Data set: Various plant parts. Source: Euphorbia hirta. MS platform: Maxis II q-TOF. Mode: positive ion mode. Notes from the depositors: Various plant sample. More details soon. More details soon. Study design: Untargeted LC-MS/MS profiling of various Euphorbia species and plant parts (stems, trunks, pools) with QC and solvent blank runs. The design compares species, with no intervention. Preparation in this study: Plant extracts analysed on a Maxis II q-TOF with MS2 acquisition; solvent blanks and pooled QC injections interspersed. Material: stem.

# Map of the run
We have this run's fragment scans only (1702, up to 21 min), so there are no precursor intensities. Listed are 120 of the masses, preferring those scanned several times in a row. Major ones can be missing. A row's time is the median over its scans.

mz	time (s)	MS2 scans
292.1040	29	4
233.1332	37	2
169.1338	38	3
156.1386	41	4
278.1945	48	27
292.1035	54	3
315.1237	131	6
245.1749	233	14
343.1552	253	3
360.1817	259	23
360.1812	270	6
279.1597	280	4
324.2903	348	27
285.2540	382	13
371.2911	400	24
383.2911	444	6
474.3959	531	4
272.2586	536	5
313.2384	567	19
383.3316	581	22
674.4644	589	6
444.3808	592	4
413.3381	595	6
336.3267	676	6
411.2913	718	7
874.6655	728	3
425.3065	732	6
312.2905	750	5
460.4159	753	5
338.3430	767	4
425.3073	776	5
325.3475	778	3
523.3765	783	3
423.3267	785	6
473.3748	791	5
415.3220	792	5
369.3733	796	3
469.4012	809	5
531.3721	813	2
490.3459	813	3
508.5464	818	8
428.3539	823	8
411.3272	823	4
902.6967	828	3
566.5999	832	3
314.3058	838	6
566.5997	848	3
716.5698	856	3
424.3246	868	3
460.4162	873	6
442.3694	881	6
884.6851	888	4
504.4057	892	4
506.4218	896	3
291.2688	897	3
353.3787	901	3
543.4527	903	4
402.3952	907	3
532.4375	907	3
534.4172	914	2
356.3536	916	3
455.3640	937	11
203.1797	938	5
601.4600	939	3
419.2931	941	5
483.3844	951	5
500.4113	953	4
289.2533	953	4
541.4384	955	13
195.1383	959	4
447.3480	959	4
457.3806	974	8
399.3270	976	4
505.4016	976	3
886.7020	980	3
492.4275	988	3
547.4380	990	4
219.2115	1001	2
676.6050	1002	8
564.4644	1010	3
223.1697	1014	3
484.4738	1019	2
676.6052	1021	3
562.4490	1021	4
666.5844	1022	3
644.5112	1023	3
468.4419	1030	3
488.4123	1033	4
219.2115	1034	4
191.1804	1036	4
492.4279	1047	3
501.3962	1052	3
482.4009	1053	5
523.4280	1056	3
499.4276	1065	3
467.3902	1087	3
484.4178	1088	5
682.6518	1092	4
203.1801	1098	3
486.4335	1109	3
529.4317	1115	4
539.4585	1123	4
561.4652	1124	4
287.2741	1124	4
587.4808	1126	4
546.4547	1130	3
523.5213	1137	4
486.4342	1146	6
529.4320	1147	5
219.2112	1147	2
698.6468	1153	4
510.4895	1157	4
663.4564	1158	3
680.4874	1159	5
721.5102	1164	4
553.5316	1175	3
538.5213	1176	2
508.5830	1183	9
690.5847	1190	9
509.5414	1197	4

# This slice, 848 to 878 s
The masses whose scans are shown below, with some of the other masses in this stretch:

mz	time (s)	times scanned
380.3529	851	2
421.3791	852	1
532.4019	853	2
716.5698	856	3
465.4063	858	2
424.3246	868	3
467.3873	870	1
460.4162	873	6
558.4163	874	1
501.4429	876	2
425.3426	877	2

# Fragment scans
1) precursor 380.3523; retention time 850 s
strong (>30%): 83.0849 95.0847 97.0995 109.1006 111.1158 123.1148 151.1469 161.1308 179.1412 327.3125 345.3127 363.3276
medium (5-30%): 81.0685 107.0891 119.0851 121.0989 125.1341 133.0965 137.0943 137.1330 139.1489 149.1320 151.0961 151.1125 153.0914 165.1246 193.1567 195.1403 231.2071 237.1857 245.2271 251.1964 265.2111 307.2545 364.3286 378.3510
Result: Ion formula probably C24H46NO2+.
Assigned peaks: 81.0685 C6H9+; 83.0849 C6H11+; 95.0847 C7H11+; 109.1006 C8H13+; 111.1158 C8H15+; 119.0851 C9H11+; 137.1330 C10H17+; 139.1489 C10H19+; 151.1469 C11H19+; 153.0914 C9H13O2+; 161.1308 C12H17+; 179.1412 C12H19O+; 193.1567 C13H21O+; 237.1857 C15H25O2+; 345.3127 C24H41O+ loss of H2O + NH3

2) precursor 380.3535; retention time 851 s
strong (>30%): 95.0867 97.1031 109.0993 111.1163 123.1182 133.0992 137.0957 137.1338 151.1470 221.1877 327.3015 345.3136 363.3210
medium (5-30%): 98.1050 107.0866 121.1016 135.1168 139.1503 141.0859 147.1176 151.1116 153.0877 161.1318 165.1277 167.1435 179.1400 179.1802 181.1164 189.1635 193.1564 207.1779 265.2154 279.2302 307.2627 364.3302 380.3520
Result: Composition C24H46NO2+; not identified further.

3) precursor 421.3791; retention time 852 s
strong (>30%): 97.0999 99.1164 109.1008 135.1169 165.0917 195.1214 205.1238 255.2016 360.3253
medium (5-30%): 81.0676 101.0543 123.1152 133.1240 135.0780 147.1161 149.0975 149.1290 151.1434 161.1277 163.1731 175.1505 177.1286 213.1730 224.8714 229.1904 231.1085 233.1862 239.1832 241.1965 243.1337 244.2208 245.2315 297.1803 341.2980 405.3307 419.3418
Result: Fragments with one fitting formula: 165.0917 C10H13O2+, 147.1161 C11H15+, 135.1169 C10H15+, 109.1008 C8H13+, 99.1164 C7H15+, 97.0999 C7H13+.

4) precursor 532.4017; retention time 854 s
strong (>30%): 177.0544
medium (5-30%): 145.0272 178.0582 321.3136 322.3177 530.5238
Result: C32H54NO5+; most likely C32H50O5 as [M+NH4]+. No structure assigned.
Assigned peaks: 145.0272 C9H5O2+; 177.0544 C10H9O3+; 321.3136 C22H41O+

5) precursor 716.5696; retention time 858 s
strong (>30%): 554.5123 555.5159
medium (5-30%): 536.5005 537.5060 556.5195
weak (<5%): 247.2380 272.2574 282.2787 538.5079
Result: Composition C40H78NO9+; not identified further.
Assigned peaks: 536.5005 C34H66NO3+; 554.5123 C34H68NO4+

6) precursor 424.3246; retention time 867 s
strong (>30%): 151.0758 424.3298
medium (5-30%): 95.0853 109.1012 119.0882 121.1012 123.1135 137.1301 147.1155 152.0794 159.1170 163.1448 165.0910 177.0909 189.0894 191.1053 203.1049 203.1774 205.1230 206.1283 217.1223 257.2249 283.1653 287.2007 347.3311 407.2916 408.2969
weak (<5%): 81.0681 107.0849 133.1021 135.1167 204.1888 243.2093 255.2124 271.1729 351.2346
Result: Formula candidates: C25H46NO2S+, score 0.66; C28H42NO2+, score 0.15. The first would be C25H45NO2S as [M+H]+. Assuming C25H46NO2S+: fragments: 347.3311 C24H43O+, 257.2249 C19H29+, 255.2124 C16H31S+, 243.2093 C18H27+, 217.1223 C14H17O2+, 205.1230 C13H17O2+, 203.1774 C15H23+, 203.1049 C13H15O2+, 191.1053 C12H15O2+, 189.0894 C12H13O2+, 177.0909 C11H13O2+, 165.0910 C10H13O2+, 159.1170 C12H15+, 151.0758 C9H11O2+, 147.1155 C11H15+, 135.1167 C10H15+, 121.1012 C9H13+, 119.0882 C6H15S+, 109.1012 C8H13+, 107.0849 C8H11+, 95.0853 C7H11+.

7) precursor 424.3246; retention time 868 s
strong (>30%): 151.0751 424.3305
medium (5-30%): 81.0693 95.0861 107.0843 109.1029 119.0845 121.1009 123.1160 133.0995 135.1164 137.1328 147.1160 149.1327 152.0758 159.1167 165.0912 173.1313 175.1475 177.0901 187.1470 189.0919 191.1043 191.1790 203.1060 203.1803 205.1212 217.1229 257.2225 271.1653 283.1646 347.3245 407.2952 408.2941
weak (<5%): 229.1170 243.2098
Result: Precursor loses NH3 to 407.2952. Fragments with one fitting formula: 159.1167 C12H15+, 147.1160 C11H15+, 137.1328 C10H17+, 135.1164 C10H15+, 123.1160 C9H15+, 121.1009 C9H13+, 95.0861 C7H11+, 81.0693 C6H9+.

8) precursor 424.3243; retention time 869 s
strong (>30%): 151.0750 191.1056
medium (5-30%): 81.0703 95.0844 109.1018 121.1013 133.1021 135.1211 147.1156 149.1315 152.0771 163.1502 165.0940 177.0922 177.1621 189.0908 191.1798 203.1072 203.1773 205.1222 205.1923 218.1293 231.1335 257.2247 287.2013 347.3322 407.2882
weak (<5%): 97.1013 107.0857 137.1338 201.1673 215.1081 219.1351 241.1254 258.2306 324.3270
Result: Fragments with one fitting formula: 121.1013 C9H13+, 109.1018 C8H13+, 81.0703 C6H9+.

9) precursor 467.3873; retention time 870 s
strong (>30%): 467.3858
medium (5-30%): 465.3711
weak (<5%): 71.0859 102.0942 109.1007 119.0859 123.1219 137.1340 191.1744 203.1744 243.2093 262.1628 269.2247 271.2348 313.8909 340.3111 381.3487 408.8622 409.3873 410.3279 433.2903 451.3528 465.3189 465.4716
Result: Ion formula probably C32H51O2+. This scan alone may not settle the call.

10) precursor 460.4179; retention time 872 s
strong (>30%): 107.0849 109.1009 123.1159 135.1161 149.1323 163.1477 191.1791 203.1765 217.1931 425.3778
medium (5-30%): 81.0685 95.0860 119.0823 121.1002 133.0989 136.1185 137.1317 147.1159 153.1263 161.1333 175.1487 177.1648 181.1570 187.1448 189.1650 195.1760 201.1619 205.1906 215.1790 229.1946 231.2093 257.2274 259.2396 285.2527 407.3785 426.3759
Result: C30H54NO2+; most likely C30H50O2 as [M+NH4]+. No structure assigned. Class: Prenol lipids.
Candidates for C30H50O2 [M+NH4]+, with the chance of each: diepoxysqualene, CC(=CCCC=C(C)CCC=C(C)CCC1OC1(C)C)CCC=C(C)CCC1OC1(C)C, p=10%; CC(=CCCC=C(C)CCC1OC1(C)C)CCC=C(C)CCC=C(C)CCC1OC1(C)C, p=4%; Lup-20(29)-ene-2alpha,3beta-diol, C=C(C)C1CCC2(C)CCC3(C)C(CCC4C5(C)CC(O)C(O)C(C)(C)C5CCC43C)C12, p=3%; other, p=83%
Assigned peaks: 81.0685 C6H9+; 95.0860 C7H11+; 107.0849 C8H11+; 109.1009 C8H13+; 121.1002 C9H13+; 123.1159 C9H15+; 135.1161 C10H15+; 137.1317 C10H17+; 147.1159 C11H15+; 153.1263 C10H17O+; 163.1477 C12H19+; 175.1487 C13H19+; 181.1570 C12H21O+; 191.1791 C14H23+; 201.1619 C15H21+; 215.1790 C16H23+; 217.1931 C16H25+; 229.1946 C17H25+; 231.2093 C17H27+; 257.2274 C19H29+; 259.2396 C19H31+; 425.3778 C30H49O+ loss of H2O + NH3

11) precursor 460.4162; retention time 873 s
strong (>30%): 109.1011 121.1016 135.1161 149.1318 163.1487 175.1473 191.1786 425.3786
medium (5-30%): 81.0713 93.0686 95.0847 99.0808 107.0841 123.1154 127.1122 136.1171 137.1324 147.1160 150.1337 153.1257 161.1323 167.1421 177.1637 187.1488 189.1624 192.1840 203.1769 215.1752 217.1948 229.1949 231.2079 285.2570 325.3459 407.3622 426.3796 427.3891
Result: C30H54NO2+; most likely C30H50O2 as [M+NH4]+. No structure assigned.
Candidates for C30H50O2 [M+NH4]+, with the chance of each: diepoxysqualene, CC(=CCCC=C(C)CCC=C(C)CCC1OC1(C)C)CCC=C(C)CCC1OC1(C)C, p=10%; CC(=CCCC=C(C)CCC1OC1(C)C)CCC=C(C)CCC=C(C)CCC1OC1(C)C, p=4%; Lup-20(29)-ene-2alpha,3beta-diol, C=C(C)C1CCC2(C)CCC3(C)C(CCC4C5(C)CC(O)C(O)C(C)(C)C5CCC43C)C12, p=3%; other, p=83%
Assigned peaks: 93.0686 C7H9+; 95.0847 C7H11+; 99.0808 C6H11O+; 107.0841 C8H11+; 109.1011 C8H13+; 121.1016 C9H13+; 123.1154 C9H15+; 127.1122 C8H15O+; 135.1161 C10H15+; 137.1324 C10H17+; 147.1160 C11H15+; 153.1257 C10H17O+; 161.1323 C12H17+; 163.1487 C12H19+; 167.1421 C11H19O+; 175.1473 C13H19+; 177.1637 C13H21+; 187.1488 C14H19+; 189.1624 C14H21+; 191.1786 C14H23+; 217.1948 C16H25+; 229.1949 C17H25+; 285.2570 C21H33+; 325.3459 C22H45O+; 425.3786 C30H49O+ loss of H2O + NH3

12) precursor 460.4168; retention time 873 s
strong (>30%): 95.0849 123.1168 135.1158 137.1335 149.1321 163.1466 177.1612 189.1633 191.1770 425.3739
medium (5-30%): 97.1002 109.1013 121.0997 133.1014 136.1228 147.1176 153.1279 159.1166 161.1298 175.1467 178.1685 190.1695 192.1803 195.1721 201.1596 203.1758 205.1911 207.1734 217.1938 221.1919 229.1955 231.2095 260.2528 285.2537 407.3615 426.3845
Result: C30H54NO2+; most likely C30H50O2 as [M+NH4]+. No structure assigned.
Candidates for C30H50O2 [M+NH4]+, with the chance of each: diepoxysqualene, CC(=CCCC=C(C)CCC=C(C)CCC1OC1(C)C)CCC=C(C)CCC1OC1(C)C, p=10%; CC(=CCCC=C(C)CCC1OC1(C)C)CCC=C(C)CCC=C(C)CCC1OC1(C)C, p=4%; Lup-20(29)-ene-2alpha,3beta-diol, C=C(C)C1CCC2(C)CCC3(C)C(CCC4C5(C)CC(O)C(O)C(C)(C)C5CCC43C)C12, p=3%; other, p=83%
Assigned peaks: 95.0849 C7H11+; 97.1002 C7H13+; 109.1013 C8H13+; 121.0997 C9H13+; 123.1168 C9H15+; 133.1014 C10H13+; 135.1158 C10H15+; 147.1176 C11H15+; 153.1279 C10H17O+; 159.1166 C12H15+; 163.1466 C12H19+; 175.1467 C13H19+; 189.1633 C14H21+; 207.1734 C14H23O+; 217.1938 C16H25+; 229.1955 C17H25+; 231.2095 C17H27+; 425.3739 C30H49O+ loss of H2O + NH3; 426.3845 C30H50O+•

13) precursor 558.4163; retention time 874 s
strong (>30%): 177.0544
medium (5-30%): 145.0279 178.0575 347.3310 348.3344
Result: Ion formula probably C32H57NNaO5+. Another ion of the same compound would help confirm this.
Assigned peaks: 145.0279 C9H5O2+; 177.0544 C10H9O3+; 347.3310 C24H43O+

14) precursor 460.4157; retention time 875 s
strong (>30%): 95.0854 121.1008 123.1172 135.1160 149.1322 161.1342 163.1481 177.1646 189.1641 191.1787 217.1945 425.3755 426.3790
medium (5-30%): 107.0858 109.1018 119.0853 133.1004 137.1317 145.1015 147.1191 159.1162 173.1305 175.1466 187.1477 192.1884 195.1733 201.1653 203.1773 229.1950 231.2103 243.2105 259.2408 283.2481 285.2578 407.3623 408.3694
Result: C30H54NO2+; most likely C30H50O2 as [M+NH4]+. No structure assigned.
Candidates for C30H50O2 [M+NH4]+, with the chance of each: diepoxysqualene, CC(=CCCC=C(C)CCC=C(C)CCC1OC1(C)C)CCC=C(C)CCC1OC1(C)C, p=10%; CC(=CCCC=C(C)CCC1OC1(C)C)CCC=C(C)CCC=C(C)CCC1OC1(C)C, p=4%; Lup-20(29)-ene-2alpha,3beta-diol, C=C(C)C1CCC2(C)CCC3(C)C(CCC4C5(C)CC(O)C(O)C(C)(C)C5CCC43C)C12, p=3%; other, p=83%
Assigned peaks: 95.0854 C7H11+; 107.0858 C8H11+; 109.1018 C8H13+; 119.0853 C9H11+; 121.1008 C9H13+; 123.1172 C9H15+; 133.1004 C10H13+; 135.1160 C10H15+; 137.1317 C10H17+; 145.1015 C11H13+; 159.1162 C12H15+; 163.1481 C12H19+; 175.1466 C13H19+; 187.1477 C14H19+; 189.1641 C14H21+; 191.1787 C14H23+; 195.1733 C13H23O+; 203.1773 C15H23+; 217.1945 C16H25+; 229.1950 C17H25+; 231.2103 C17H27+; 243.2105 C18H27+; 259.2408 C19H31+; 285.2578 C21H33+; 425.3755 C30H49O+ loss of H2O + NH3

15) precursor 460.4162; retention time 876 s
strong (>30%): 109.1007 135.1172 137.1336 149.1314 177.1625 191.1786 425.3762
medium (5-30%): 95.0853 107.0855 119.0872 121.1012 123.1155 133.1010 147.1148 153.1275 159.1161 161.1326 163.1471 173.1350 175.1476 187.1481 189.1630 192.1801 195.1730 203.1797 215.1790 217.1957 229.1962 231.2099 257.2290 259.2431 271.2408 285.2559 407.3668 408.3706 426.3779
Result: C30H54NO2+; most likely C30H50O2 as [M+NH4]+. No structure assigned. Class: Prenol lipids.
Candidates for C30H50O2 [M+NH4]+, with the chance of each: diepoxysqualene, CC(=CCCC=C(C)CCC=C(C)CCC1OC1(C)C)CCC=C(C)CCC1OC1(C)C, p=10%; CC(=CCCC=C(C)CCC1OC1(C)C)CCC=C(C)CCC=C(C)CCC1OC1(C)C, p=4%; Lup-20(29)-ene-2alpha,3beta-diol, C=C(C)C1CCC2(C)CCC3(C)C(CCC4C5(C)CC(O)C(O)C(C)(C)C5CCC43C)C12, p=3%; other, p=83%
Assigned peaks: 95.0853 C7H11+; 107.0855 C8H11+; 109.1007 C8H13+; 121.1012 C9H13+; 123.1155 C9H15+; 133.1010 C10H13+; 135.1172 C10H15+; 153.1275 C10H17O+; 159.1161 C12H15+; 161.1326 C12H17+; 163.1471 C12H19+; 175.1476 C13H19+; 177.1625 C13H21+; 187.1481 C14H19+; 189.1630 C14H21+; 191.1786 C14H23+; 195.1730 C13H23O+; 203.1797 C15H23+; 215.1790 C16H23+; 217.1957 C16H25+; 231.2099 C17H27+; 259.2431 C19H31+; 271.2408 C20H31+; 285.2559 C21H33+; 407.3668 C30H47+ loss of 2 H2O + NH3; 425.3762 C30H49O+ loss of H2O + NH3

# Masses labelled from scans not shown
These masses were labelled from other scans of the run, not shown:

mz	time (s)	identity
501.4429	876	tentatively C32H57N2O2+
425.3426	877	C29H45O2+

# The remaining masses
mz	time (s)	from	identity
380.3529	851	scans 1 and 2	tentatively C24H46NO2+
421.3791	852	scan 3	no label
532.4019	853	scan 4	probably C32H50O5 [M+NH4]+
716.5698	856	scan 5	C40H78NO9+
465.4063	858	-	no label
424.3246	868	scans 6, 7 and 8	no label
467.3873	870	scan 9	tentatively C32H51O2+
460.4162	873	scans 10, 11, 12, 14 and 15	probably C30H50O2 [M+NH4]+
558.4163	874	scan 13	tentatively C32H57NNaO5+